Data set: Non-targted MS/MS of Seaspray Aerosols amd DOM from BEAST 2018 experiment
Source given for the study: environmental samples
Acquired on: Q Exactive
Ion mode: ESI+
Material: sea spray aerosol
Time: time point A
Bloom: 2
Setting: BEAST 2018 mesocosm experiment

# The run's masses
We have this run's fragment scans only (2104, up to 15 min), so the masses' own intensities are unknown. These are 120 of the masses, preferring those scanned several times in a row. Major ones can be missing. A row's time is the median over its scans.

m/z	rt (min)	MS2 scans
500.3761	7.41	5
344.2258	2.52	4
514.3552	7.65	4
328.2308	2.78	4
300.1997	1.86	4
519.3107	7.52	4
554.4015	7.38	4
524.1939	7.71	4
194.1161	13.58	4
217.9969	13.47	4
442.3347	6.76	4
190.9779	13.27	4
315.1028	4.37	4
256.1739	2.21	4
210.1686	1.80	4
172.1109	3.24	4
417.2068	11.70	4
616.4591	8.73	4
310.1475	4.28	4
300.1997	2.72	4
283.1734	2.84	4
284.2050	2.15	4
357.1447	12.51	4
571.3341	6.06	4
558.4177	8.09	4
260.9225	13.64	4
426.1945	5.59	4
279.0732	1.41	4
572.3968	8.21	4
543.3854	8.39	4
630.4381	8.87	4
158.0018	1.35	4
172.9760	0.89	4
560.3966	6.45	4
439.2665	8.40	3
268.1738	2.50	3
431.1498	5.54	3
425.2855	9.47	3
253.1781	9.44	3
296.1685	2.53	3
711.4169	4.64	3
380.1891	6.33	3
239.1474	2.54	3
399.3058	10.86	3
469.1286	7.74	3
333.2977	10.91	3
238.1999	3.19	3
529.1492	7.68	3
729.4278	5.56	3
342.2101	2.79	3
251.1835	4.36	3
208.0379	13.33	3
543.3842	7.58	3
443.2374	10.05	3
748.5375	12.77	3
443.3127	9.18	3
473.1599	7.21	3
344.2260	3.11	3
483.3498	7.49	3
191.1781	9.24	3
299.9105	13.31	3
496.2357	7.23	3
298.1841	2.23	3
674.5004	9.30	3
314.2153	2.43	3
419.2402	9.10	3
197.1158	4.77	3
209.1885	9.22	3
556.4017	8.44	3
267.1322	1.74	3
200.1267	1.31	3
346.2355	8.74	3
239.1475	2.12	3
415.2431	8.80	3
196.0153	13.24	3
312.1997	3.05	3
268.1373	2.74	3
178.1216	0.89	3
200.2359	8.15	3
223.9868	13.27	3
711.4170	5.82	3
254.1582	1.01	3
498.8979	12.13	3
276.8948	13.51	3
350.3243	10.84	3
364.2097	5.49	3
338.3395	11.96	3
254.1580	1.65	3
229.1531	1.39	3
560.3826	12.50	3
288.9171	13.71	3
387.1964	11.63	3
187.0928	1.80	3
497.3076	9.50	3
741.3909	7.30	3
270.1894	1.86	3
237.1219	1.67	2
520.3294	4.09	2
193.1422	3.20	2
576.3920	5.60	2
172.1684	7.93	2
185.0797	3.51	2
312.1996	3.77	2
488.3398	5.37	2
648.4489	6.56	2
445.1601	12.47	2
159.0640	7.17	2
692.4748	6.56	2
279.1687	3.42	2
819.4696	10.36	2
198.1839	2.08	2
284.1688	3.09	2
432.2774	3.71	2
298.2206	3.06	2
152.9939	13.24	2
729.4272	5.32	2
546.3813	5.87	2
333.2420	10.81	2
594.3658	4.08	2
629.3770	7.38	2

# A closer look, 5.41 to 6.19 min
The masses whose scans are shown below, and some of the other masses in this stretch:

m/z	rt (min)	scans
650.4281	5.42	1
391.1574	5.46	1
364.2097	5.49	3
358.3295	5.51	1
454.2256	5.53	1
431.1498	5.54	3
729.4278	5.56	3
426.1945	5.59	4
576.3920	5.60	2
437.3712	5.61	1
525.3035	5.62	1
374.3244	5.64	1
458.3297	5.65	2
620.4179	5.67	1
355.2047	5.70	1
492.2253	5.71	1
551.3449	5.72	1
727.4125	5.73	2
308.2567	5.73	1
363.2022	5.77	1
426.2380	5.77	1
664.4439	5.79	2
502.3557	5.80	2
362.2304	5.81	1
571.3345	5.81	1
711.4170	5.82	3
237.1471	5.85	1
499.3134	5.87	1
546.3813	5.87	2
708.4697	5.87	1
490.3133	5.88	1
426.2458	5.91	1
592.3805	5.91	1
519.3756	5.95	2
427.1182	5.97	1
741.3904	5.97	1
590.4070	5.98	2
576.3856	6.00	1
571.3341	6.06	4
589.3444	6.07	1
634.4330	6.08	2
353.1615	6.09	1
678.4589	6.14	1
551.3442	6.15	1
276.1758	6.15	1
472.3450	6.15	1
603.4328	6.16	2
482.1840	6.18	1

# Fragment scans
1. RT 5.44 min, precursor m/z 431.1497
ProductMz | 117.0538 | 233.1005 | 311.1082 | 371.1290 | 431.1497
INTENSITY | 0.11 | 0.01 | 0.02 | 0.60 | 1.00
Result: C17H28NaO11+; most likely C17H28O11 as [M+Na]+. No structure assigned.
Annotated peaks:
117.0538 = C5H9O3+
371.1290 = C15H24NaO9+ loss of C2H4O2
431.1497 = precursor
Ranked candidates for C17H28O11 [M+Na]+:
CC(=O)OCC(COCC(CO)OCC(COC(C)=O)OC(C)=O)OC(C)=O (20%)
CC(=O)OCC(COCC(O)COCC(COC(C)=O)OC(C)=O)OC(C)=O (in silico) (13%)
CC(=O)OCC(COCC(CO)OC(C)=O)OCC(COC(C)=O)OC(C)=O (9%)
none of these (58%)

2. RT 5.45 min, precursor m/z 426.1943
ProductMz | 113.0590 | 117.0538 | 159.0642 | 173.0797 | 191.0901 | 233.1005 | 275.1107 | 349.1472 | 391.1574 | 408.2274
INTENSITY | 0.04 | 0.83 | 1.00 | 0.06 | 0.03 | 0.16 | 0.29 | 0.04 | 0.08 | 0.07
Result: Comes out with scan 1, and together they fit one molecule, C17H28O11, as [M+Na]+ there and [M+NH4]+ here. That would make the ion C17H32NO11+.
Annotated peaks:
113.0590 = C6H9O2+
117.0538 = C5H9O3+
159.0642 = C7H11O4+
173.0797 = C8H13O4+
233.1005 = C10H17O6+
275.1107 = C12H19O7+
349.1472 = C15H25O9+ loss of C2H7NO2
391.1574 = C17H27O10+ loss of H2O + NH3

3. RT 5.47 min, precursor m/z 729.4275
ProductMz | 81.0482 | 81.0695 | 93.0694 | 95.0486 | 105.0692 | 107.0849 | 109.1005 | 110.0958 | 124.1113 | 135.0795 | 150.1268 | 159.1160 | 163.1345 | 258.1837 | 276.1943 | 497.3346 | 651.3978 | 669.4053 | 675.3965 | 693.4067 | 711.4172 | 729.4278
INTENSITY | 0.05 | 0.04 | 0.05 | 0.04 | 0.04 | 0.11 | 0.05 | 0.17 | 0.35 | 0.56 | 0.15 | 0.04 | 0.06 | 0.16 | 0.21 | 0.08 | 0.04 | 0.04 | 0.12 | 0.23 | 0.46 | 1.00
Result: C40H61N2O10+; most likely C40H60N2O10 as [M+H]+. No structure assigned.
Annotated peaks:
81.0695 = C6H9+
93.0694 = C7H9+
95.0486 = C6H7O+
105.0692 = C8H9+
107.0849 = C8H11+
109.1005 = C8H13+
110.0958 = C7H12N+
124.1113 = C8H14N+
135.0795 = C9H11O+
150.1268 = C10H16N+
159.1160 = C12H15+
163.1345 = C11H17N+•
258.1837 = C17H24NO+
276.1943 = C17H26NO2+
497.3346 = C30H45N2O4+
651.3978 = C38H55N2O7+ loss of C2H6O3
669.4053 = C38H57N2O8+ loss of C2H4O2
675.3965 = C40H55N2O7+ loss of 3 H2O
693.4067 = C40H57N2O8+ loss of 2 H2O
711.4172 = C40H59N2O9+ loss of H2O
729.4278 = precursor

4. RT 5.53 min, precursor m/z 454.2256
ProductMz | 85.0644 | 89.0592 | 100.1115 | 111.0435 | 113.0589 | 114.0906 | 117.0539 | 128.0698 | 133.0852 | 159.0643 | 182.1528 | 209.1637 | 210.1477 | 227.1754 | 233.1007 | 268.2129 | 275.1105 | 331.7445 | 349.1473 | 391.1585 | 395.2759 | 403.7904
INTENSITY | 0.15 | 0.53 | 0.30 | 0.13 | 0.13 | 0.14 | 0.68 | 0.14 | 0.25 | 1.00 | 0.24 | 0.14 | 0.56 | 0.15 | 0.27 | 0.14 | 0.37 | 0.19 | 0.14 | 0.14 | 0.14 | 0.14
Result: Ion formula C19H36NO11+; adduct and structure open.
Annotated peaks:
85.0644 = C5H9O+
89.0592 = C4H9O2+
111.0435 = C6H7O2+
113.0589 = C6H9O2+
117.0539 = C5H9O3+
133.0852 = C6H13O3+
159.0643 = C7H11O4+
182.1528 = C11H20NO+
210.1477 = C12H20NO2+
233.1007 = C10H17O6+
275.1105 = C12H19O7+
349.1473 = C15H25O9+

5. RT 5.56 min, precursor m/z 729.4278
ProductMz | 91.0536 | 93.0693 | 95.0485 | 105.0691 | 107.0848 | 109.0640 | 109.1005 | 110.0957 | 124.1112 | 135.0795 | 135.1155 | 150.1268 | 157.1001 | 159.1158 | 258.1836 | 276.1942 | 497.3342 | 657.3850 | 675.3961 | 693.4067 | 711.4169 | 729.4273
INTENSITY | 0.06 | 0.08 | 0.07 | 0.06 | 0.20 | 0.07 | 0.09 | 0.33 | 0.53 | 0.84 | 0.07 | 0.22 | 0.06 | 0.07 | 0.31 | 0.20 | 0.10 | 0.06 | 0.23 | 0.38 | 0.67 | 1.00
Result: C40H61N2O10+; most likely C40H60N2O10 as [M+H]+. No structure assigned.
Annotated peaks:
91.0536 = C7H7+
93.0693 = C7H9+
95.0485 = C6H7O+
105.0691 = C8H9+
107.0848 = C8H11+
109.0640 = C7H9O+
109.1005 = C8H13+
110.0957 = C7H12N+
124.1112 = C8H14N+
135.0795 = C9H11O+
135.1155 = C10H15+
150.1268 = C10H16N+
157.1001 = C12H13+
159.1158 = C12H15+
258.1836 = C17H24NO+
276.1942 = C17H26NO2+
497.3342 = C30H45N2O4+
657.3850 = C40H53N2O6+
675.3961 = C40H55N2O7+ loss of 3 H2O
693.4067 = C40H57N2O8+ loss of 2 H2O
711.4169 = C40H59N2O9+ loss of H2O
729.4273 = precursor

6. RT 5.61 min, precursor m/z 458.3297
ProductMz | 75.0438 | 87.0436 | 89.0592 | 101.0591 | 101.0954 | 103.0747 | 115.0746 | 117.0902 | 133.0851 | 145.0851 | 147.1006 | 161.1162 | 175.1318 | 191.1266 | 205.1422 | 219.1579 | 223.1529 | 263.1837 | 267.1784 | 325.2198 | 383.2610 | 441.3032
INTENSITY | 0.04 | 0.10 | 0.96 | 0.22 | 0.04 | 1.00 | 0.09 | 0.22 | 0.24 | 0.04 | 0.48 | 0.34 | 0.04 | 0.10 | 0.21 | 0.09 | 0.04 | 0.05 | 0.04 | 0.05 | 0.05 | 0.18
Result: C21H48NO9+; most likely C21H44O9 as [M+NH4]+. No structure assigned.
Annotated peaks:
87.0436 = C4H7O2+
89.0592 = C4H9O2+
101.0591 = C5H9O2+
103.0747 = C5H11O2+
115.0746 = C6H11O2+
117.0902 = C6H13O2+
133.0851 = C6H13O3+
147.1006 = C7H15O3+
161.1162 = C8H17O3+
191.1266 = C9H19O4+
205.1422 = C10H21O4+
219.1579 = C11H23O4+
267.1784 = C12H27O6+
325.2198 = C15H33O7+
383.2610 = C18H39O8+ loss of C3H9NO
441.3032 = C21H45O9+ loss of NH3

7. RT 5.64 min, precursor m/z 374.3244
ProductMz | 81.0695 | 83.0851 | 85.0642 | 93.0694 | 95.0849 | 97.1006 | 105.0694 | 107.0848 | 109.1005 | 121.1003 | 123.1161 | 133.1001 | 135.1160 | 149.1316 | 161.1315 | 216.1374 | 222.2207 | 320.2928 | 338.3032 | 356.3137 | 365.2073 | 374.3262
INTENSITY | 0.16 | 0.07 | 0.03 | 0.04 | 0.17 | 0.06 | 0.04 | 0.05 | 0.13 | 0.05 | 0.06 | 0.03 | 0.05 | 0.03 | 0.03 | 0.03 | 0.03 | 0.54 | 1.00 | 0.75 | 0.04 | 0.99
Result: Tentative composition C21H44NO4+.
Annotated peaks:
81.0695 = C6H9+
83.0851 = C6H11+
95.0849 = C7H11+
97.1006 = C7H13+
107.0848 = C8H11+
109.1005 = C8H13+
121.1003 = C9H13+
123.1161 = C9H15+
135.1160 = C10H15+
320.2928 = C21H38NO+ loss of 3 H2O
338.3032 = C21H40NO2+ loss of 2 H2O
356.3137 = C21H42NO3+ loss of H2O
374.3262 = precursor

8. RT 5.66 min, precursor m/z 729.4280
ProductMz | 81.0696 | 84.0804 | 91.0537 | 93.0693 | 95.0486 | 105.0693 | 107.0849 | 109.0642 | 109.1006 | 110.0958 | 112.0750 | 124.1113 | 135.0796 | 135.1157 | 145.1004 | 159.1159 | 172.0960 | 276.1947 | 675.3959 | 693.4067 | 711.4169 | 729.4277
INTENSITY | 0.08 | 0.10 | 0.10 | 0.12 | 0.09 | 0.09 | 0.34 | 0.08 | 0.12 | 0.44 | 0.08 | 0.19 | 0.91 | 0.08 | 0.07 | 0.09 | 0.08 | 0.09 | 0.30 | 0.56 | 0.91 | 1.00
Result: C40H61N2O10+; most likely C40H60N2O10 as [M+H]+. No structure assigned.
Annotated peaks:
81.0696 = C6H9+
84.0804 = C5H10N+
91.0537 = C7H7+
93.0693 = C7H9+
95.0486 = C6H7O+
105.0693 = C8H9+
107.0849 = C8H11+
109.0642 = C7H9O+
109.1006 = C8H13+
110.0958 = C7H12N+
112.0750 = C6H10NO+
124.1113 = C8H14N+
135.0796 = C9H11O+
135.1157 = C10H15+
145.1004 = C11H13+
159.1159 = C12H15+
172.0960 = C8H14NO3+
276.1947 = C17H26NO2+
675.3959 = C40H55N2O7+ loss of 3 H2O
693.4067 = C40H57N2O8+ loss of 2 H2O
711.4169 = C40H59N2O9+ loss of H2O
729.4277 = precursor

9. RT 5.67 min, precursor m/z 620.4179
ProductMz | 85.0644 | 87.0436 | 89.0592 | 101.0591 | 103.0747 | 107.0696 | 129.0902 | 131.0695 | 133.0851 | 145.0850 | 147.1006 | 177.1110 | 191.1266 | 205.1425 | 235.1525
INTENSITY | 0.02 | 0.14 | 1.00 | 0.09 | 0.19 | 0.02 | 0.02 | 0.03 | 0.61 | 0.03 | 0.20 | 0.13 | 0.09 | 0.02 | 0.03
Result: C28H62NO13+; most likely C28H58O13 as [M+NH4]+. No structure assigned. Class: Organooxygen compounds.
Annotated peaks:
87.0436 = C4H7O2+
89.0592 = C4H9O2+
101.0591 = C5H9O2+
103.0747 = C5H11O2+
133.0851 = C6H13O3+
147.1006 = C7H15O3+
177.1110 = C8H17O4+
191.1266 = C9H19O4+

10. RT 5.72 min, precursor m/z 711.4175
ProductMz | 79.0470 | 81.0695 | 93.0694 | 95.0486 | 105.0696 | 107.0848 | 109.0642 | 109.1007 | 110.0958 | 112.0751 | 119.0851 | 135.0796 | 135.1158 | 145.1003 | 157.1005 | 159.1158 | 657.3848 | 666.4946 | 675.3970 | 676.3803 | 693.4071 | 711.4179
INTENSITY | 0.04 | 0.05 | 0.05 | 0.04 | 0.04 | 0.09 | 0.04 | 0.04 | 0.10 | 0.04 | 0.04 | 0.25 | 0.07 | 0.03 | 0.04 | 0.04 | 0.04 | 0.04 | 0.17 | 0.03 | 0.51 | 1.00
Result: Tentative composition C40H59N2O9+.
Annotated peaks:
81.0695 = C6H9+
93.0694 = C7H9+
95.0486 = C6H7O+
105.0696 = C8H9+
107.0848 = C8H11+
109.0642 = C7H9O+
109.1007 = C8H13+
110.0958 = C7H12N+
112.0751 = C6H10NO+
119.0851 = C9H11+
135.0796 = C9H11O+
135.1158 = C10H15+
145.1003 = C11H13+
157.1005 = C12H13+
159.1158 = C12H15+
657.3848 = C40H53N2O6+ loss of 3 H2O
675.3970 = C40H55N2O7+ loss of 2 H2O
676.3803 = C40H54NO8+ loss of H2O + NH3
693.4071 = C40H57N2O8+ loss of H2O
711.4179 = precursor

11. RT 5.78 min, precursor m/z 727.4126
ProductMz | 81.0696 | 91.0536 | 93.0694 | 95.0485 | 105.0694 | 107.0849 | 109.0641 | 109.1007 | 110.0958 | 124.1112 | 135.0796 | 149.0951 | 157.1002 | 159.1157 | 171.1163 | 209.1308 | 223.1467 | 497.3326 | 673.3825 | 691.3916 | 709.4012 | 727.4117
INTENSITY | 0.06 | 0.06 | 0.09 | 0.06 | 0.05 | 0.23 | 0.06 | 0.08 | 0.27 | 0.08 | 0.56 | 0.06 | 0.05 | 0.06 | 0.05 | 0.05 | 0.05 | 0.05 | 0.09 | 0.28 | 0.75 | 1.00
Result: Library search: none. Ranked ion formulas (unconfirmed): C40H59N2O10+, score 0.61; C41H63N2O5S2+, score 0.09. If right, neutral C40H58N2O10, [M+H]+. Assuming C40H59N2O10+: fragment formulas: 709.4012 C40H57N2O9+, 691.3916 C40H55N2O8+, 497.3326 C30H45N2O4+, 223.1467 C17H19+, 209.1308 C16H17+, 171.1163 C13H15+, 159.1157 C12H15+, 157.1002 C12H13+, 149.0951 C10H13O+, 135.0796 C9H11O+, 124.1112 C8H14N+, 110.0958 C7H12N+, 109.1007 C8H13+, 109.0641 C7H9O+, 107.0849 C8H11+, 105.0694 C8H9+, 95.0485 C6H7O+, 93.0694 C7H9+, 91.0536 C7H7+, 81.0696 C6H9+. Losses from the precursor: H2O to 709.4012, 2 H2O to 691.3916, 3 H2O to 673.3825.

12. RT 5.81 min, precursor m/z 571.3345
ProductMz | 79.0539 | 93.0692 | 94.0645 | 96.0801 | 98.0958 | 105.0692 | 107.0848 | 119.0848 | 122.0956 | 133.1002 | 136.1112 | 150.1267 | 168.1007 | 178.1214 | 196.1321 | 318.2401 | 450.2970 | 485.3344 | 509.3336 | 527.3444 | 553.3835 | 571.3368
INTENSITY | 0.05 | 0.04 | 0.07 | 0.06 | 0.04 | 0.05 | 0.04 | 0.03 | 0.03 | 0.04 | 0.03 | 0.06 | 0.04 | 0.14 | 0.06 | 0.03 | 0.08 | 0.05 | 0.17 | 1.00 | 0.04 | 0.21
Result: C32H47N2O7+; most likely C32H46N2O7 as [M+H]+. No structure assigned.
Annotated peaks:
79.0539 = C6H7+
93.0692 = C7H9+
94.0645 = C6H8N+
96.0801 = C6H10N+
105.0692 = C8H9+
150.1267 = C10H16N+
178.1214 = C11H16NO+
196.1321 = C11H18NO2+
450.2970 = C29H40NO3+
485.3344 = C29H45N2O4+ loss of C3H2O3
509.3336 = C31H45N2O4+ loss of CH2O3
527.3444 = C31H47N2O5+ loss of CO2
571.3368 = precursor

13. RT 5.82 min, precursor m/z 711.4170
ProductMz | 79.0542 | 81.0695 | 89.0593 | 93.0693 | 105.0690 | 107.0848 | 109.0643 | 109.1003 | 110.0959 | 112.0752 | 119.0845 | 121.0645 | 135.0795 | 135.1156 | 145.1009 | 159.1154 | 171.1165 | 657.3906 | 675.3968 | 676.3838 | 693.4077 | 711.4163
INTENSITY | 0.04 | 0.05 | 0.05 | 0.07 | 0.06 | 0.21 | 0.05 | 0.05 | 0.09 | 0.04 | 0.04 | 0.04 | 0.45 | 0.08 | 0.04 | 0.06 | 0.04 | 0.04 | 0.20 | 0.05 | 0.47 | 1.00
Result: Tentative composition C40H59N2O9+.
Annotated peaks:
79.0542 = C6H7+
81.0695 = C6H9+
93.0693 = C7H9+
105.0690 = C8H9+
107.0848 = C8H11+
109.0643 = C7H9O+
109.1003 = C8H13+
110.0959 = C7H12N+
112.0752 = C6H10NO+
119.0845 = C9H11+
121.0645 = C8H9O+
135.0795 = C9H11O+
135.1156 = C10H15+
145.1009 = C11H13+
159.1154 = C12H15+
171.1165 = C13H15+
675.3968 = C40H55N2O7+ loss of 2 H2O
693.4077 = C40H57N2O8+ loss of H2O
711.4163 = precursor

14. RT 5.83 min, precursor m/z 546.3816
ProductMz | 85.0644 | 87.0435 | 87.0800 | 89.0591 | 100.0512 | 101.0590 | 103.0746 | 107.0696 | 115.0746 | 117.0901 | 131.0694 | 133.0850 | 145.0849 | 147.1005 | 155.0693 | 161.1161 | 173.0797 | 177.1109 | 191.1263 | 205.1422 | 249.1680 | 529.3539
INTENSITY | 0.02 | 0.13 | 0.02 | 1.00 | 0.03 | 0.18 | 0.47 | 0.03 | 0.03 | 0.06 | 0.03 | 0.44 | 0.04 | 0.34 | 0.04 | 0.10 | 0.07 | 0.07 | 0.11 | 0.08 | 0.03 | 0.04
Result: Tentative composition C25H56NO11+.
Annotated peaks:
87.0435 = C4H7O2+
89.0591 = C4H9O2+
101.0590 = C5H9O2+
103.0746 = C5H11O2+
117.0901 = C6H13O2+
133.0850 = C6H13O3+
145.0849 = C7H13O3+
147.1005 = C7H15O3+
161.1161 = C8H17O3+
173.0797 = C8H13O4+
177.1109 = C8H17O4+
191.1263 = C9H19O4+
205.1422 = C10H21O4+
Ranked candidates for C25H52O11 [M+NH4]+:
CCCCOCCOCCOCCOCCOCCOCCOCCOCCOCCOCCOC (24%)
none of these (76%)

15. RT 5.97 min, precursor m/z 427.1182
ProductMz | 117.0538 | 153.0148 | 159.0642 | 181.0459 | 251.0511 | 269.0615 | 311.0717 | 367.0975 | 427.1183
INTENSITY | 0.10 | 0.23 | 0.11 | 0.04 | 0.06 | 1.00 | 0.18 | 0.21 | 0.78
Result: C17H24NaO11+; most likely C17H24O11 as [M+Na]+. No structure assigned.
Annotated peaks:
117.0538 = C5H9O3+
153.0148 = C5H6NaO4+
159.0642 = C7H11O4+
181.0459 = C7H10NaO4+
251.0511 = C10H12NaO6+
269.0615 = C10H14NaO7+
311.0717 = C12H16NaO8+
367.0975 = C15H20NaO9+ loss of C2H4O2
427.1183 = precursor

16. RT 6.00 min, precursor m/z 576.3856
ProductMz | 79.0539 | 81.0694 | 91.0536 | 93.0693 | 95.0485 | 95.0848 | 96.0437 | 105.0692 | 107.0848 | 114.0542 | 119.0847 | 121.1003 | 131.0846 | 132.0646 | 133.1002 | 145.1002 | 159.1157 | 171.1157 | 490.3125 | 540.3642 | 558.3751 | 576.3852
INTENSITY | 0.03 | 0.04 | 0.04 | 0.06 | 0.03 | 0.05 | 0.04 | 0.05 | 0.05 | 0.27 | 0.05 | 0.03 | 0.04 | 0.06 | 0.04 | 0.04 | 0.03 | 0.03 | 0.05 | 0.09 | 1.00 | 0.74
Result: Ion formula C33H54NO7+; adduct and structure open.
Annotated peaks:
93.0693 = C7H9+
95.0848 = C7H11+
96.0437 = C5H6NO+
105.0692 = C8H9+
107.0848 = C8H11+
114.0542 = C5H8NO2+
119.0847 = C9H11+
131.0846 = C10H11+
132.0646 = C5H10NO3+
133.1002 = C10H13+
145.1002 = C11H13+
490.3125 = C28H44NO6+ loss of C5H10O
540.3642 = C33H50NO5+ loss of 2 H2O
558.3751 = C33H52NO6+ loss of H2O
576.3852 = precursor

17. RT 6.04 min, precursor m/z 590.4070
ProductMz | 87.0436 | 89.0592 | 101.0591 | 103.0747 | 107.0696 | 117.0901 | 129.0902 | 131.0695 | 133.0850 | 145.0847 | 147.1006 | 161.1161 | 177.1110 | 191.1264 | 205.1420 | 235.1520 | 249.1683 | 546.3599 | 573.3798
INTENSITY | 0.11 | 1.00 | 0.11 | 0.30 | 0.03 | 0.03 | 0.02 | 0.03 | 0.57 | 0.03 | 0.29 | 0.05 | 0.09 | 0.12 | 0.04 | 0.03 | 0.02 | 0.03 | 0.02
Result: C27H60NO12+; most likely C27H56O12 as [M+NH4]+. No structure assigned. Class: Organooxygen compounds.
Annotated peaks:
87.0436 = C4H7O2+
89.0592 = C4H9O2+
101.0591 = C5H9O2+
103.0747 = C5H11O2+
133.0850 = C6H13O3+
147.1006 = C7H15O3+
161.1161 = C8H17O3+
177.1110 = C8H17O4+
191.1264 = C9H19O4+
205.1420 = C10H21O4+

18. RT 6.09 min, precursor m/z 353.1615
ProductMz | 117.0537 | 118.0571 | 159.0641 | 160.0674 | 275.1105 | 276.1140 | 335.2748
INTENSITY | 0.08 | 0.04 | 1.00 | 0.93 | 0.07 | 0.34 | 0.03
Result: Ion formula C14H26NO9+; adduct and structure open. What was isolated is the M+1 isotope of that ion.

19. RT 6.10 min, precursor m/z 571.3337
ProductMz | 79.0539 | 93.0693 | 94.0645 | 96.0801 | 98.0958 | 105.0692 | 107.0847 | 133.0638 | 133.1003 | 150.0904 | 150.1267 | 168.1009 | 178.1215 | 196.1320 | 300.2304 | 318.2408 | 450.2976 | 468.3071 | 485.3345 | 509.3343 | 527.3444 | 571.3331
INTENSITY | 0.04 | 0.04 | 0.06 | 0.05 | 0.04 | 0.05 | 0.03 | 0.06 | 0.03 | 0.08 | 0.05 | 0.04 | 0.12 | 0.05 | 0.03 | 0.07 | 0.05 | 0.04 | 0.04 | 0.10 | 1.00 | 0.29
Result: C32H47N2O7+; most likely C32H46N2O7 as [M+H]+. No structure assigned.
Annotated peaks:
94.0645 = C6H8N+
96.0801 = C6H10N+
105.0692 = C8H9+
133.0638 = C9H9O+
150.0904 = C9H12NO+
150.1267 = C10H16N+
178.1215 = C11H16NO+
196.1320 = C11H18NO2+
318.2408 = C20H32NO2+
450.2976 = C29H40NO3+
509.3343 = C31H45N2O4+ loss of CH2O3
527.3444 = C31H47N2O5+ loss of CO2
571.3331 = precursor

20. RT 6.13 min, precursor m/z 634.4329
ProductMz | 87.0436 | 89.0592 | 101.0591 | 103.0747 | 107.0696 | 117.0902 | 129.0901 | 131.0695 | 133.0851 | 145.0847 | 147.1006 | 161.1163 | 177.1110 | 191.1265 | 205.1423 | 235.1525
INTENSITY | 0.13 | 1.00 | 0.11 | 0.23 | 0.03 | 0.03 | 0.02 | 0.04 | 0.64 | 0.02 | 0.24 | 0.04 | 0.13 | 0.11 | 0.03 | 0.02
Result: C29H64NO13+; most likely C29H60O13 as [M+NH4]+. No structure assigned. Class: Organooxygen compounds.
Annotated peaks:
87.0436 = C4H7O2+
89.0592 = C4H9O2+
101.0591 = C5H9O2+
103.0747 = C5H11O2+
133.0851 = C6H13O3+
147.1006 = C7H15O3+
177.1110 = C8H17O4+
191.1265 = C9H19O4+

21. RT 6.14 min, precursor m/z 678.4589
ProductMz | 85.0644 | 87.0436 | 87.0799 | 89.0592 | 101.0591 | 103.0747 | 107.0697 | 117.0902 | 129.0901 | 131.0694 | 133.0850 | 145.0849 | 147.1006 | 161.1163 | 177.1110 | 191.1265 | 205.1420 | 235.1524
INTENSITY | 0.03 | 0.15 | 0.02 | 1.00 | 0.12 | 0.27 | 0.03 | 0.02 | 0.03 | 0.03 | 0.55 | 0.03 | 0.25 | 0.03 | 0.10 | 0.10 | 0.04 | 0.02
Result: C31H68NO14+; most likely C31H64O14 as [M+NH4]+. No structure assigned. Class: Organooxygen compounds.
Annotated peaks:
87.0436 = C4H7O2+
89.0592 = C4H9O2+
101.0591 = C5H9O2+
103.0747 = C5H11O2+
133.0850 = C6H13O3+
147.1006 = C7H15O3+
177.1110 = C8H17O4+
191.1265 = C9H19O4+

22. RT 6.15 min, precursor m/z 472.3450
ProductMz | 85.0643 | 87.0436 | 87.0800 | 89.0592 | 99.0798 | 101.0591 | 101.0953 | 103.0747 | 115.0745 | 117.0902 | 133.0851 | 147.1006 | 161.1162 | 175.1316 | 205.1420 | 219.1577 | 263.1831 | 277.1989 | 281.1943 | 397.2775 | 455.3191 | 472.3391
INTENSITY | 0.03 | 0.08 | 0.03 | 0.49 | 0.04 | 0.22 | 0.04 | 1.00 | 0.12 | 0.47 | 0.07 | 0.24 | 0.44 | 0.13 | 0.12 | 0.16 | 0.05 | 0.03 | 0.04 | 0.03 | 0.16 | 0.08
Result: C22H50NO9+; most likely C22H46O9 as [M+NH4]+. No structure assigned. Class: Organooxygen compounds.
Annotated peaks:
87.0436 = C4H7O2+
89.0592 = C4H9O2+
101.0591 = C5H9O2+
103.0747 = C5H11O2+
115.0745 = C6H11O2+
117.0902 = C6H13O2+
133.0851 = C6H13O3+
147.1006 = C7H15O3+
161.1162 = C8H17O3+
175.1316 = C9H19O3+
205.1420 = C10H21O4+
219.1577 = C11H23O4+
281.1943 = C13H29O6+
455.3191 = C22H47O9+ loss of NH3

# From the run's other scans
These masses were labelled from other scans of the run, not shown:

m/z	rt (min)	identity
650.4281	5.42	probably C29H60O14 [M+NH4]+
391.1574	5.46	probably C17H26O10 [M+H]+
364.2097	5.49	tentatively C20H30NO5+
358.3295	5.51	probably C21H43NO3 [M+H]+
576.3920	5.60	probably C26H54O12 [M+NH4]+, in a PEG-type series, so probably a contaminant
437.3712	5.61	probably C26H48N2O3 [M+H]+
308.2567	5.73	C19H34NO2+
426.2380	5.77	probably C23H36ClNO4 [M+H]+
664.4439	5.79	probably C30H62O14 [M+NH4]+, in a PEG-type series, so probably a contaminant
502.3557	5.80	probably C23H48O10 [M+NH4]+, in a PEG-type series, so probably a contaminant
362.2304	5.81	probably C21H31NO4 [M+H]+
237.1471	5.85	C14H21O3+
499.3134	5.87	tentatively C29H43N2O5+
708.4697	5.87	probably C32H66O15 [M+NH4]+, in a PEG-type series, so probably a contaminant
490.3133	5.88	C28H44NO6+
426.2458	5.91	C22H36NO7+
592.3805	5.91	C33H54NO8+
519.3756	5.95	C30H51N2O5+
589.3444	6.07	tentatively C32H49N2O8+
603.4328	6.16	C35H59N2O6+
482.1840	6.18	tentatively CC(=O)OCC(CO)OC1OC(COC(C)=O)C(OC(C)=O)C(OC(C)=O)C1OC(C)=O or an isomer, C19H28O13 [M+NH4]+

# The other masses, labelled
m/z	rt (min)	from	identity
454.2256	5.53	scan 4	C19H36NO11+
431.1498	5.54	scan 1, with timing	probably [M+Na]+ of the molecule that gives 426.1945 (C17H28O11)
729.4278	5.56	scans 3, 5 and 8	probably C40H60N2O10 [M+H]+
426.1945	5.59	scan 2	probably C17H28O11 [M+NH4]+
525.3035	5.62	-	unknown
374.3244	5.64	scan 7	tentatively C21H44NO4+
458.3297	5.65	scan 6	probably C21H44O9 [M+NH4]+, in a PEG-type series, so probably a contaminant
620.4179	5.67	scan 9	probably C28H58O13 [M+NH4]+, in a PEG-type series, so probably a contaminant
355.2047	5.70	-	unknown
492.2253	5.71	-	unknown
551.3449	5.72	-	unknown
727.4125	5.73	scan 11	unknown
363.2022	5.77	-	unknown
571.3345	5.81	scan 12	probably C32H46N2O7 [M+H]+
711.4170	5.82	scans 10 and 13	tentatively C40H59N2O9+
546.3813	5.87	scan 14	tentatively C25H56NO11+, in a PEG-type series, so probably a contaminant
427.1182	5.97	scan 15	probably C17H24O11 [M+Na]+
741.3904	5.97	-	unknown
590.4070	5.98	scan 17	probably C27H56O12 [M+NH4]+, in a PEG-type series, so probably a contaminant
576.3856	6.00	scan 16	C33H54NO7+
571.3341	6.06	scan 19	probably C32H46N2O7 [M+H]+
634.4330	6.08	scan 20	probably C29H60O13 [M+NH4]+, in a PEG-type series, so probably a contaminant
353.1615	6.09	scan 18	perhaps an isotope peak of C14H26NO9+
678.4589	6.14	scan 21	probably C31H64O14 [M+NH4]+, in a PEG-type series, so probably a contaminant
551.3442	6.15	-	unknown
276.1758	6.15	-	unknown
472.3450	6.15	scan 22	probably C22H46O9 [M+NH4]+, in a PEG-type series, so probably a contaminant

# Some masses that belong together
- At 5.59 min, 2 masses probably come from one molecule, C17H28O11: 426.1945 [M+NH4]+ and 431.1498 [M+Na]+.